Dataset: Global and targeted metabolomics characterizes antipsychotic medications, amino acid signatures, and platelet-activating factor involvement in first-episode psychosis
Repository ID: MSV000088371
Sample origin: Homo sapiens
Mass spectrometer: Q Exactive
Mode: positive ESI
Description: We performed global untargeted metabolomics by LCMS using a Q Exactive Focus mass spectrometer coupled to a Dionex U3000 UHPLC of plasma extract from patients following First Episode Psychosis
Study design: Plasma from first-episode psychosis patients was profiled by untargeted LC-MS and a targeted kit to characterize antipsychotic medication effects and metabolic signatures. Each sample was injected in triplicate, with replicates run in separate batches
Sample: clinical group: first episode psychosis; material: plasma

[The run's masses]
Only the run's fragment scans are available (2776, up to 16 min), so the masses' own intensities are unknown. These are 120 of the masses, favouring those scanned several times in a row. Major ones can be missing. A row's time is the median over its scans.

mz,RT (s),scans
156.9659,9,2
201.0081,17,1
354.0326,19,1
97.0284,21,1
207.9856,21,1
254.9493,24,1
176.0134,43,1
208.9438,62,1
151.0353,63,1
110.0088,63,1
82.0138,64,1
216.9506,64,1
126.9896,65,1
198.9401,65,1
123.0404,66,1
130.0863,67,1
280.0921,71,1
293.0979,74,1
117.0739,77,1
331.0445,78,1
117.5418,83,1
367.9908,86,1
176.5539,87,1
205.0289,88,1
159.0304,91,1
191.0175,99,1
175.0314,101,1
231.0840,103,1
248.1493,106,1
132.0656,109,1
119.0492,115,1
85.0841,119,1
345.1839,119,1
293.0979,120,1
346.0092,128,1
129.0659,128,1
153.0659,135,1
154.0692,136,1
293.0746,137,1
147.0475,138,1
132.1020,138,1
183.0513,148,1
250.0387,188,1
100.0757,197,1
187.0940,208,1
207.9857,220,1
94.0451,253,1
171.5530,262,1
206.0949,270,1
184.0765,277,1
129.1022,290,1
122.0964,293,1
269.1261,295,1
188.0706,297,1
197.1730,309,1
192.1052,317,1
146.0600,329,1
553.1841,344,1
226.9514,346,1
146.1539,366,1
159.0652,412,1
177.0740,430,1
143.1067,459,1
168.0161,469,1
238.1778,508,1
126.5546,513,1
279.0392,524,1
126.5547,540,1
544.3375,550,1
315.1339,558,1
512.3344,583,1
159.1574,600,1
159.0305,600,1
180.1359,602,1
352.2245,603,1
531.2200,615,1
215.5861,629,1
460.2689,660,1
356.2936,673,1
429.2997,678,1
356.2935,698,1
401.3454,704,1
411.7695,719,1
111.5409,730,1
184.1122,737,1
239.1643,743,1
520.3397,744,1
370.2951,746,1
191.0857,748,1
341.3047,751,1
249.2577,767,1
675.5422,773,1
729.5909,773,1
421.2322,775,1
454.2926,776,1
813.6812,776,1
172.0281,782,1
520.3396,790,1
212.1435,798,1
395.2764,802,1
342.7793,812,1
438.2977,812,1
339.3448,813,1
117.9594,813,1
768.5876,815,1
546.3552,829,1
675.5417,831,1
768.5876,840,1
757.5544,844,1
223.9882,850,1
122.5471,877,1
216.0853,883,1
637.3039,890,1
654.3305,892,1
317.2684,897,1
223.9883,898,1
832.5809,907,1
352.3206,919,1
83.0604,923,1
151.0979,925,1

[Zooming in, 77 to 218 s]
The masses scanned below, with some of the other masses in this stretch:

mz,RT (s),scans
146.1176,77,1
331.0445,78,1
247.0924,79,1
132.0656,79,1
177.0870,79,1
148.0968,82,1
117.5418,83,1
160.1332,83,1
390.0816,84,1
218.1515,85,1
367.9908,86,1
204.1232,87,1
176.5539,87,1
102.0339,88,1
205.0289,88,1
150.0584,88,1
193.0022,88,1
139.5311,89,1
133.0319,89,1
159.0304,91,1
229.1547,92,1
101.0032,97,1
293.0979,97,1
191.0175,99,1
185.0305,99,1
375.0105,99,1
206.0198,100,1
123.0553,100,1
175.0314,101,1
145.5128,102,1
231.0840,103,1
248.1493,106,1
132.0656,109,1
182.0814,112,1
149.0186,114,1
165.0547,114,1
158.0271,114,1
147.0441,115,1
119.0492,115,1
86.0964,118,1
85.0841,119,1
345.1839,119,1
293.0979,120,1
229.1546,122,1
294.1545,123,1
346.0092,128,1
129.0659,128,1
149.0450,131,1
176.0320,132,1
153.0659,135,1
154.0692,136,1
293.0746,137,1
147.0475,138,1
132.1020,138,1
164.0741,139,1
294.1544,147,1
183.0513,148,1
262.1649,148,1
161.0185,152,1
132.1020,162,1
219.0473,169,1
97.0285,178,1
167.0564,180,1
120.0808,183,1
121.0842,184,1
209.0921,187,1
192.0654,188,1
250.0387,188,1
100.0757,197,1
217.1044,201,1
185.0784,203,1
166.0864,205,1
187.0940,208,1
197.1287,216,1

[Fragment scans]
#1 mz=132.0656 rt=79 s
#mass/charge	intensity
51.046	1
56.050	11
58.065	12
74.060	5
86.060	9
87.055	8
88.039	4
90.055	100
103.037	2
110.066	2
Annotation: Ion formula C5H10NO3+; adduct and structure open. Likely class: Carboxylic acids and derivatives. May be an in-source fragment.
Annotated peaks: 56.050 C3H6N+; 58.065 C3H8N+; 74.060 C3H8NO+; 86.060 C4H8NO+; 90.055 C3H8NO2+

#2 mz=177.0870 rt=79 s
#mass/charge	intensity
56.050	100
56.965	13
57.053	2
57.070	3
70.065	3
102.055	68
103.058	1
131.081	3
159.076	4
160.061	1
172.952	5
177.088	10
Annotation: C6H13N2O4+; most likely C6H12N2O4 as [M+H]+. No structure assigned. Likely class: Carboxylic acids and derivatives.
Annotated peaks: 56.050 C3H6N+; 102.055 C4H8NO2+; 177.088 C6H13N2O4+ precursor
Ranked candidates for C6H12N2O4 [M+H]+: Ethylenediaminediacetic acid, O=C(O)CNCCNCC(=O)O 0.49; 2-amino-3-(carboxymethylamino)butanoic acid, CC(NCC(=O)O)C(N)C(=O)O 0.05; 2-amino-4-(carboxymethylamino)butanoic acid, NC(CCNCC(=O)O)C(=O)O (in silico) 0.03; other 0.43

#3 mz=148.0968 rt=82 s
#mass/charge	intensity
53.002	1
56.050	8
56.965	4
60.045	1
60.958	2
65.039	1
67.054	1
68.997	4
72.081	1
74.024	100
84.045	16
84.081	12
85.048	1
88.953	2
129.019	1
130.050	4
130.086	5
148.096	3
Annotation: Ion formula C6H14NO3+; adduct and structure open. Likely class: Carboxylic acids and derivatives.
Annotated peaks: 56.050 C3H6N+; 74.024 C2H4NO2+; 84.045 C4H6NO+; 84.081 C5H10N+; 130.086 C6H12NO2+; 148.096 C6H14NO3+ precursor

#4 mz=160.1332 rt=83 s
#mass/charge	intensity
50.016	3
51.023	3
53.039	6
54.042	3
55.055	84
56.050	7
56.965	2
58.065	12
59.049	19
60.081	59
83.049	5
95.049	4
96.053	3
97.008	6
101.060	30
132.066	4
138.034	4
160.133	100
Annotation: Ion formula C8H18NO2+; adduct and structure open.
Annotated peaks: 53.039 C4H5+; 55.055 C4H7+; 56.050 C3H6N+; 58.065 C3H8N+; 59.049 C3H7O+; 60.081 C3H10N+; 83.049 C5H7O+; 101.060 C5H9O2+; 160.133 C8H18NO2+ precursor

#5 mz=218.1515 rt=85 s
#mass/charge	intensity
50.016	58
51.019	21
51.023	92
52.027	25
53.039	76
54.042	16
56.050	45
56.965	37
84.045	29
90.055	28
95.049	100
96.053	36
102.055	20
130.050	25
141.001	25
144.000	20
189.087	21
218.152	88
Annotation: Ion formula C12H21NNaO+; adduct and structure open. Another ion of the same compound would help confirm this.
Annotated peaks: 50.016 C4H2+•; 51.023 C4H3+; 53.039 C4H5+; 56.050 C3H6N+; 84.045 C4H6NO+; 95.049 C6H7O+; 218.152 C12H21NNaO+ precursor

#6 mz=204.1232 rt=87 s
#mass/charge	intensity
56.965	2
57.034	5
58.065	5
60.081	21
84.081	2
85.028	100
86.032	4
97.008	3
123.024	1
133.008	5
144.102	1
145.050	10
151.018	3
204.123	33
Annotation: C9H18NO4, seen as [M]+. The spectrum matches Acetylcarnitine, CC(=O)OC(CC(=O)O)C[N+](C)(C)C (MSI level 2). Lipid shorthand: CAR 2:0. Compound class: Fatty Acyls.
Annotated peaks: 57.034 C3H5O+; 58.065 C3H8N+ dimethyliminium; 60.081 C3H10N+ protonated trimethylamine; 84.081 C5H10N+; 85.028 C4H5O2+ acylcarnitine marker; 144.102 C7H14NO2+; 145.050 C6H9O4+ (piece *CC(CC(=O)O)OC(C)=O); 204.123 C9H18NO4+ precursor

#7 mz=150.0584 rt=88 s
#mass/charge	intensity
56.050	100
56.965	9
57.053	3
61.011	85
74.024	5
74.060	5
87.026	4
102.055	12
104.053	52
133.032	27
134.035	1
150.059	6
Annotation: C5H11NO2S, seen as [M+H]+. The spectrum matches Methionine, C(CSC)C(N)C(=O)O (MSI level 2).
Annotated peaks: 56.050 C3H6N+; 61.011 C2H5S+; 74.024 C2H4NO2+; 74.060 C3H8NO+; 87.026 C4H7S+; 102.055 C4H8NO2+; 104.053 C4H10NS+; 133.032 C5H9O2S+; 150.059 C5H12NO2S+ precursor

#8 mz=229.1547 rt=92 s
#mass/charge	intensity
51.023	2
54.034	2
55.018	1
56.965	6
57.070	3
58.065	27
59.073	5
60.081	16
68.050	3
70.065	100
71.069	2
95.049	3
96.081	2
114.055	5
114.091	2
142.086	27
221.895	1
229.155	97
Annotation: Ion formula C11H21N2O3+; adduct and structure open.
Annotated peaks: 58.065 C3H8N+; 60.081 C3H10N+; 70.065 C4H8N+; 114.055 C5H8NO2+; 142.086 C7H12NO2+; 229.155 C11H21N2O3+ precursor

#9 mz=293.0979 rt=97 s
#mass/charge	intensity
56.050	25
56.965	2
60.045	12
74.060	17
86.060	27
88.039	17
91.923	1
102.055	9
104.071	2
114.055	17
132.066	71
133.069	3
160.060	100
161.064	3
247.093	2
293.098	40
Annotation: Level 2: EDTA | C10H16N2O8 | [M+H]+ | O=C(O)CN(CCN(CC(=O)O)CC(=O)O)CC(=O)O.
Annotated peaks: 56.050 C3H6N+; 60.045 C2H6NO+; 74.060 C3H8NO+; 86.060 C4H8NO+; 88.039 C3H6NO2+; 102.055 C4H8NO2+; 104.071 C4H10NO2+; 114.055 C5H8NO2+; 132.066 C5H10NO3+; 160.060 C6H10NO4+ (piece *CCN(CC(=O)O)CC(=O)O); 247.093 C9H15N2O6+; 293.098 C10H17N2O8+ precursor

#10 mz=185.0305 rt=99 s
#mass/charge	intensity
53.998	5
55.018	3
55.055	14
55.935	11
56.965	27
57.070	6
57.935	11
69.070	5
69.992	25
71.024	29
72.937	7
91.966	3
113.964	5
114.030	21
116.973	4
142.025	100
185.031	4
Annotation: C5H5N4O4+; most likely C5H4N4O4 as [M+H]+. No structure assigned.
Annotated peaks: 53.998 C2NO+; 69.992 C2NO2+; 71.024 C2H3N2O+; 114.030 C3H4N3O2+; 142.025 C4H4N3O3+; 185.031 C5H5N4O4+ precursor
Ranked candidates for C5H4N4O4 [M+H]+: 5-Hydroxyisourate, O=C1N=C(O)C2(O)NC(O)=NC2=N1 0.15; 4-hydroxy-3,9-dihydropurine-2,6,8-trione, O=C1N=C2C(=O)NC(=O)NC2(O)N1 0.08; 7-hydroxy-3,9-dihydropurine-2,6,8-trione, O=c1[nH]c(=O)c2c([nH]1)[nH]c(=O)n2O 0.07; 1,3,6,8-Tetraazaspiro[4.4]nonane-2,4,7,9-tetrone, O=C1NC(=O)C2(N1)NC(=O)NC2=O 0.05; NC(=O)N=C1C(=O)NC(=O)NC1=O (in silico) 0.05; other 0.60

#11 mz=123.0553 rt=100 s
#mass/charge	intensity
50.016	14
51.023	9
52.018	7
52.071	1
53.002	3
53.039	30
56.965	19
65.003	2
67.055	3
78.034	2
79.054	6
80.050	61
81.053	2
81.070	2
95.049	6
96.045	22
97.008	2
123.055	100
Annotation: Tentative: Nicotinamide (C6H6N2O, [M+H]+), NC(=O)c1cccnc1, or a close isomer. (Organoheterocyclic compounds / Pyridines and derivatives).
Annotated peaks: 50.016 C4H2+•; 51.023 C4H3+; 52.018 C3H2N+; 53.039 C4H5+; 78.034 C5H4N+; 80.050 C5H6N+; 96.045 C5H6NO+; 123.055 C6H7N2O+ precursor

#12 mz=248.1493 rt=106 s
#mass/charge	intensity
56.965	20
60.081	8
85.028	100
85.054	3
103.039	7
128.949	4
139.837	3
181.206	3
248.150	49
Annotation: CAR 4:0;O, C11H21NO5, [M+H]+; acylcarnitine by its class-specific fragments.
Annotated peaks: 60.081 C3H10N+; 85.028 C4H5O2+; 103.039 C4H7O3+; 248.150 C11H22NO5+ precursor

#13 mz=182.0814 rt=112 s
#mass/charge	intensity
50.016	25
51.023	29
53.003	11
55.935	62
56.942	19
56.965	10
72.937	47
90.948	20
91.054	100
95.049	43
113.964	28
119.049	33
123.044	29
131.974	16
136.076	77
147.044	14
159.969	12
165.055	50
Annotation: Best structure, with high confidence: Tyrosine, NC(Cc1ccc(O)cc1)C(=O)O (C9H11NO3, [M+H]+). Likely class: Carboxylic acids and derivatives.
Annotated peaks: 50.016 C4H2+•; 51.023 C4H3+; 53.003 C3HO+; 91.054 C7H7+ benzyl/tropylium; 95.049 C6H7O+ (piece *c1ccc(O)cc1); 119.049 C8H7O+; 123.044 C7H7O2+; 136.076 C8H10NO+ tyrosine immonium; 147.044 C9H7O2+; 165.055 C9H9O3+
Ranked candidates for C9H11NO3 [M+H]+: Tyrosine, NC(Cc1ccc(O)cc1)C(=O)O 0.98; other 0.02

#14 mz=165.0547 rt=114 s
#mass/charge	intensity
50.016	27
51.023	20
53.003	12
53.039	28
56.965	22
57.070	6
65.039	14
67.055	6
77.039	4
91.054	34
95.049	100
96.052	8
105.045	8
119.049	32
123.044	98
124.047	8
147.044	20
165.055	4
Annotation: Elutes with scan 13, and the two masses fit one molecule, C9H11NO3, as [M+H]+ there and [M+H-NH3]+ here. So this ion is probably C9H9O3+.
Annotated peaks: 50.016 C4H2+•; 51.023 C4H3+; 53.003 C3HO+; 53.039 C4H5+; 65.039 C5H5+; 67.055 C5H7+; 91.054 C7H7+; 95.049 C6H7O+; 119.049 C8H7O+; 123.044 C7H7O2+; 147.044 C9H7O2+; 165.055 C9H9O3+ precursor

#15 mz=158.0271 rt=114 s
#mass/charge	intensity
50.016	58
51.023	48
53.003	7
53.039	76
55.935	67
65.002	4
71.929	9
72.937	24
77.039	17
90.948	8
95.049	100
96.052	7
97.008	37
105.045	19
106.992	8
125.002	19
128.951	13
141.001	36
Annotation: Ion formula C6H8NO2S+; adduct and structure open. Likely class: Benzene and substituted derivatives.
Annotated peaks: 50.016 C4H2+•; 51.023 C4H3+; 53.003 C3HO+; 53.039 C4H5+; 77.039 C6H5+; 95.049 C6H7O+; 141.001 C6H5O2S+

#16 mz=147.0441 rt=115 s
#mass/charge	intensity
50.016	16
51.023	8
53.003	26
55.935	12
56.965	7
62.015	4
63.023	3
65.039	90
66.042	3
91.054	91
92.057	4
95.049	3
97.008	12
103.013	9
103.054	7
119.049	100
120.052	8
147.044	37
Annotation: Ion formula C9H7O2+; adduct and structure open.
Annotated peaks: 50.016 C4H2+•; 51.023 C4H3+; 53.003 C3HO+; 65.039 C5H5+; 91.054 C7H7+; 103.054 C8H7+; 119.049 C8H7O+; 147.044 C9H7O2+ precursor

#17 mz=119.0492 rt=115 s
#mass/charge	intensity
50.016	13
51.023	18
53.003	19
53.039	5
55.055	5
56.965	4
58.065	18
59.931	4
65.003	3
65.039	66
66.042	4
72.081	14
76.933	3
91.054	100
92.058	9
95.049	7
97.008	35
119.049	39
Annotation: Ion formula C8H7O+; adduct and structure open. May be an in-source fragment.
Annotated peaks: 50.016 C4H2+•; 51.023 C4H3+; 53.003 C3HO+; 53.039 C4H5+; 65.039 C5H5+; 91.054 C7H7+; 119.049 C8H7O+ precursor

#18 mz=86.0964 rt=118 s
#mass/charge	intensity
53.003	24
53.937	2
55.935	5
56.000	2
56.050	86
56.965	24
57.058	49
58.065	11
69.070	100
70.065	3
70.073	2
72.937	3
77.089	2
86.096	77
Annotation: Ion formula C5H12N+; adduct and structure open.
Annotated peaks: 56.050 C3H6N+; 58.065 C3H8N+; 69.070 C5H9+; 86.096 C5H12N+ precursor

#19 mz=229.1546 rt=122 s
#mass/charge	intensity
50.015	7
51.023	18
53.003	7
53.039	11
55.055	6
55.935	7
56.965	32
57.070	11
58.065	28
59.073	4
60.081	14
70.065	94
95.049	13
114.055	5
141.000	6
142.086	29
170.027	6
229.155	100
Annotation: Ion formula C11H21N2O3+; adduct and structure open. Likely class: Carboxylic acids and derivatives.
Annotated peaks: 51.023 C4H3+; 53.003 C3HO+; 53.039 C4H5+; 55.055 C4H7+; 57.070 C4H9+; 58.065 C3H8N+; 60.081 C3H10N+; 70.065 C4H8N+; 95.049 C6H7O+; 114.055 C5H8NO2+; 142.086 C7H12NO2+; 229.155 C11H21N2O3+ precursor

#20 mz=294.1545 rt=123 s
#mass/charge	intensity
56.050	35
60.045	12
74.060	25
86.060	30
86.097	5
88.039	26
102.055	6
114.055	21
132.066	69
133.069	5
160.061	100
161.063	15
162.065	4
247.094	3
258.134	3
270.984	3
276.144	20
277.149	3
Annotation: C12H24NO7+; most likely C12H23NO7 as [M+H]+. No structure assigned. Likely class: Carboxylic acids and derivatives.
Annotated peaks: 56.050 C3H6N+; 60.045 C2H6NO+; 74.060 C3H8NO+; 86.060 C4H8NO+; 86.097 C5H12N+; 88.039 C3H6NO2+; 102.055 C4H8NO2+; 114.055 C5H8NO2+; 132.066 C5H10NO3+; 160.061 C6H10NO4+; 276.144 C12H22NO6+

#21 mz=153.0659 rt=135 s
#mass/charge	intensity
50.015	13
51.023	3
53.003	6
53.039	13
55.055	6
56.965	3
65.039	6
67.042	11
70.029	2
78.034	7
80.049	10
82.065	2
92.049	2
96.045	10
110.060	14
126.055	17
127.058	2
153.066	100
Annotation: Best structure, with high confidence: N1-Methyl-2-pyridone-5-carboxamide, Cn1cc(C(N)=O)ccc1=O (C7H8N2O2, [M+H]+). Likely class: Pyridines and derivatives.
Annotated peaks: 50.015 C4H2+•; 51.023 C4H3+; 53.003 C3HO+; 53.039 C4H5+; 55.055 C4H7+; 65.039 C5H5+; 70.029 C3H4NO+; 78.034 C5H4N+; 80.049 C5H6N+; 82.065 C5H8N+; 92.049 C6H6N+; 96.045 C5H6NO+; 110.060 C6H8NO+; 126.055 C6H8NO2+; 153.066 C7H9N2O2+ precursor
Ranked candidates for C7H8N2O2 [M+H]+: N1-Methyl-2-pyridone-5-carboxamide, Cn1cc(C(N)=O)ccc1=O 0.92; other 0.08

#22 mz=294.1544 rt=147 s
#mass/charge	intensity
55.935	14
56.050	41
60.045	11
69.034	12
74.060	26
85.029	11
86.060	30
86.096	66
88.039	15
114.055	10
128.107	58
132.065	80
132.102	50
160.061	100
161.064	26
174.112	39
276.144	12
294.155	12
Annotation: C12H24NO7+; most likely C12H23NO7 as [M+H]+. No structure assigned. Likely class: Carboxylic acids and derivatives.
Annotated peaks: 56.050 C3H6N+; 60.045 C2H6NO+; 69.034 C4H5O+; 74.060 C3H8NO+; 85.029 C4H5O2+; 86.060 C4H8NO+; 86.096 C5H12N+; 88.039 C3H6NO2+; 114.055 C5H8NO2+; 128.107 C7H14NO+; 132.065 C5H10NO3+; 132.102 C6H14NO2+; 160.061 C6H10NO4+; 174.112 C8H16NO3+; 276.144 C12H22NO6+; 294.155 C12H24NO7+ precursor

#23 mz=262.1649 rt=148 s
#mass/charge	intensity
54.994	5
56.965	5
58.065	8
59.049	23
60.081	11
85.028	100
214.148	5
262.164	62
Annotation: Level 3: CAR 5:0;O | C12H23NO5 | [M+H]+.
Annotated peaks: 58.065 C3H8N+; 59.049 C3H7O+; 60.081 C3H10N+; 85.028 C4H5O2+; 262.164 C12H24NO5+ precursor

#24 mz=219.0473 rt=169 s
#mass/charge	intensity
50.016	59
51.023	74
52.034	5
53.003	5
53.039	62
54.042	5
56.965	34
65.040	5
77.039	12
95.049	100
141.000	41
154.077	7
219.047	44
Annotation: Best structure, with high confidence: Diphenylsulfone, O=S(=O)(c1ccccc1)c1ccccc1 (C12H10O2S, [M+H]+). Likely class: Benzene and substituted derivatives.
Annotated peaks: 50.016 C4H2+•; 51.023 C4H3+; 53.003 C3HO+; 53.039 C4H5+; 65.040 C5H5+; 77.039 C6H5+ phenyl; 95.049 C6H7O+; 141.000 C6H5O2S+ (piece *S(=O)(=O)c1ccccc1); 219.047 C12H11O2S+ precursor
Ranked candidates for C12H10O2S [M+H]+: Diphenylsulfone, O=S(=O)(c1ccccc1)c1ccccc1 0.92; other 0.08

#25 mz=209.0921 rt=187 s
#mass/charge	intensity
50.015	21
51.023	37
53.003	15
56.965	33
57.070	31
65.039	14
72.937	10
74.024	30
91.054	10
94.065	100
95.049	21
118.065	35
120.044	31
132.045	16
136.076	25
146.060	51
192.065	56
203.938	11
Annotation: Tentative: Kynurenine (C10H12N2O3, [M+H]+), Nc1ccccc1C(=O)CC(N)C(=O)O, or a close isomer. (Organooxygen compounds).
Annotated peaks: 50.015 C4H2+•; 51.023 C4H3+; 53.003 C3HO+; 65.039 C5H5+; 74.024 C2H4NO2+; 91.054 C7H7+; 94.065 C6H8N+; 95.049 C6H7O+; 118.065 C8H8N+; 120.044 C7H6NO+; 132.045 C8H6NO+; 136.076 C8H10NO+; 146.060 C9H8NO+; 192.065 C10H10NO3+

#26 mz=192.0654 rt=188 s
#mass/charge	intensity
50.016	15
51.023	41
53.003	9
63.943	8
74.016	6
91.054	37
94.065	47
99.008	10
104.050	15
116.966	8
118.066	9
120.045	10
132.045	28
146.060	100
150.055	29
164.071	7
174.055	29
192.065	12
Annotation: Appears at about the same time as scan 25, and the two masses fit one molecule, C10H12N2O3, as [M+H]+ there and [M+H-NH3]+ here. That would make the ion C10H10NO3+.
Annotated peaks: 50.016 C4H2+•; 51.023 C4H3+; 53.003 C3HO+; 91.054 C7H7+; 94.065 C6H8N+; 99.008 C4H3O3+; 104.050 C7H6N+; 118.066 C8H8N+; 120.045 C7H6NO+; 132.045 C8H6NO+; 146.060 C9H8NO+; 150.055 C8H8NO2+; 164.071 C9H10NO2+; 174.055 C10H8NO2+; 192.065 C10H10NO3+ precursor

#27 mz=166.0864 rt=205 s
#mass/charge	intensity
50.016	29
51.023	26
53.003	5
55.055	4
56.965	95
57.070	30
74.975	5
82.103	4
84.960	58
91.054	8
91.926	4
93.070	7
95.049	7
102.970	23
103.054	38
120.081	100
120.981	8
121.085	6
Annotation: Best structure, with high confidence: Phenylalanine, NC(Cc1ccccc1)C(=O)O (C9H11NO2, [M+H]+).
Annotated peaks: 50.016 C4H2+•; 51.023 C4H3+; 53.003 C3HO+; 57.070 C4H9+; 91.054 C7H7+ benzyl/tropylium; 93.070 C7H9+ (piece *Cc1ccccc1); 95.049 C6H7O+; 103.054 C8H7+; 120.081 C8H10N+ phenylalanine immonium
Ranked candidates for C9H11NO2 [M+H]+: Phenylalanine, NC(Cc1ccccc1)C(=O)O 0.92; other 0.08

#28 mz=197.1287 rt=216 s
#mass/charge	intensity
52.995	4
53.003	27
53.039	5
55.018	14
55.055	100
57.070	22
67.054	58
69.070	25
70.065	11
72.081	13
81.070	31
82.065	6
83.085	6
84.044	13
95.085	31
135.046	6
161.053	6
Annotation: Ion formula C10H17N2O2+; adduct and structure open.
Annotated peaks: 53.003 C3HO+; 53.039 C4H5+; 55.018 C3H3O+; 55.055 C4H7+; 57.070 C4H9+; 67.054 C5H7+; 69.070 C5H9+; 70.065 C4H8N+; 72.081 C4H10N+; 81.070 C6H9+; 82.065 C5H8N+; 83.085 C6H11+; 84.044 C4H6NO+; 95.085 C7H11+

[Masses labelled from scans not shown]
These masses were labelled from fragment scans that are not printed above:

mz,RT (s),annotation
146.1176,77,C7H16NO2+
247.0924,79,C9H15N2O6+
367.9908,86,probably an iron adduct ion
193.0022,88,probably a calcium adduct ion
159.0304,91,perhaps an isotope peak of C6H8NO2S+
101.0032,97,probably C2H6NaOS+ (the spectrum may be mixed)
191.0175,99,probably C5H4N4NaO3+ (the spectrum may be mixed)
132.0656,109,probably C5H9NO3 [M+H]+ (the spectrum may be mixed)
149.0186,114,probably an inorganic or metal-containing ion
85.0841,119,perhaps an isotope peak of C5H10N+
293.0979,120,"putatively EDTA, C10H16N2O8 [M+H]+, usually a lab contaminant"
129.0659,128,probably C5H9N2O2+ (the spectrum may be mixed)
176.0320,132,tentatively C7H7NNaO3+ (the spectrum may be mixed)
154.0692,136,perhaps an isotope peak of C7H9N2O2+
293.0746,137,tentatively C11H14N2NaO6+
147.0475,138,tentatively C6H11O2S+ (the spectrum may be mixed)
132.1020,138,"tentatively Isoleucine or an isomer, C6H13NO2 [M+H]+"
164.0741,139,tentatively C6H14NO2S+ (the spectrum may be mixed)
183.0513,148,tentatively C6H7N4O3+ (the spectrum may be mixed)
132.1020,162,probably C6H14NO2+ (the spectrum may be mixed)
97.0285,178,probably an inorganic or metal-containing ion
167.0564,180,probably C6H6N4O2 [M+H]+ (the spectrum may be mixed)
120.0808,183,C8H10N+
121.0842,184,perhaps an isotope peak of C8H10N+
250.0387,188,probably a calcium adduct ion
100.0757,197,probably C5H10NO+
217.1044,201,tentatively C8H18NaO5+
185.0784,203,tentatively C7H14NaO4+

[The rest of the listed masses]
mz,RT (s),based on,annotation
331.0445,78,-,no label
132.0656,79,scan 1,C5H10NO3+
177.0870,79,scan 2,probably C6H12N2O4 [M+H]+
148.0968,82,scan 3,C6H14NO3+
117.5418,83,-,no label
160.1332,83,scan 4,C8H18NO2+
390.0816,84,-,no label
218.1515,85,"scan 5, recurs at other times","probably C12H21NNaO+ (perhaps background, or a peak's tail)"
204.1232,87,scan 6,"putatively Acetylcarnitine, C9H18NO4 [M]+"
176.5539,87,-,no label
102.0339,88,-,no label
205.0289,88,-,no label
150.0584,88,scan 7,"putatively Methionine, C5H11NO2S [M+H]+"
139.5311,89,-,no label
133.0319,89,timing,probably [M+H-NH3]+ of the molecule that gives 150.0584 (putatively Methionine)
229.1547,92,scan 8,C11H21N2O3+
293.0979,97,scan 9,"putatively EDTA, C10H16N2O8 [M+H]+, usually a lab contaminant"
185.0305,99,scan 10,probably C5H4N4O4 [M+H]+
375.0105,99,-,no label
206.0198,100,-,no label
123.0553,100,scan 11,"tentatively Nicotinamide or an isomer, C6H6N2O [M+H]+"
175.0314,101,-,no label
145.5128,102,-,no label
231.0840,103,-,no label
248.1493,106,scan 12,"CAR 4:0;O, C11H21NO5 [M+H]+"
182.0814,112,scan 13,"Tyrosine, C9H11NO3 [M+H]+"
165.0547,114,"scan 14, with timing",probably [M+H-NH3]+ of the molecule that gives 182.0814 (Tyrosine)
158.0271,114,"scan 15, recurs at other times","C6H8NO2S+ (perhaps background, or a peak's tail)"
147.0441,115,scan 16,C9H7O2+
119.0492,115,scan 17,C8H7O+
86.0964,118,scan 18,C5H12N+
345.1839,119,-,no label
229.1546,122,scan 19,C11H21N2O3+
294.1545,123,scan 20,probably C12H23NO7 [M+H]+
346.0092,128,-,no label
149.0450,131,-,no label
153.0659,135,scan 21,"N1-Methyl-2-pyridone-5-carboxamide, C7H8N2O2 [M+H]+"
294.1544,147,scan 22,probably C12H23NO7 [M+H]+
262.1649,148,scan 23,"CAR 5:0;O, C12H23NO5 [M+H]+"
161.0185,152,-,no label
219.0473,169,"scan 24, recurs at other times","Diphenylsulfone, C12H10O2S [M+H]+, usually a lab contaminant (perhaps background, or a peak's tail)"
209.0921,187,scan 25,"tentatively Kynurenine or an isomer, C10H12N2O3 [M+H]+"
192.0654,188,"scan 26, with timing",probably [M+H-NH3]+ of the molecule that gives 209.0921 (tentatively Kynurenine or an isomer)
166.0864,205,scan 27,"Phenylalanine, C9H11NO2 [M+H]+"
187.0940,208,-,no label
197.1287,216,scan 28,C10H17N2O2+

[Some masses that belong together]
- At 88 s, 2 masses probably come from one molecule, putatively Methionine (C5H11NO2S): 150.0584 [M+H]+ and 133.0319 [M+H-NH3]+.
- At 112 s, 2 masses probably come from one molecule, Tyrosine (C9H11NO3): 182.0814 [M+H]+ and 165.0547 [M+H-NH3]+.
- At 187 s, 2 masses probably come from one molecule, tentatively Kynurenine or an isomer (C10H12N2O3): 209.0921 [M+H]+ and 192.0654 [M+H-NH3]+.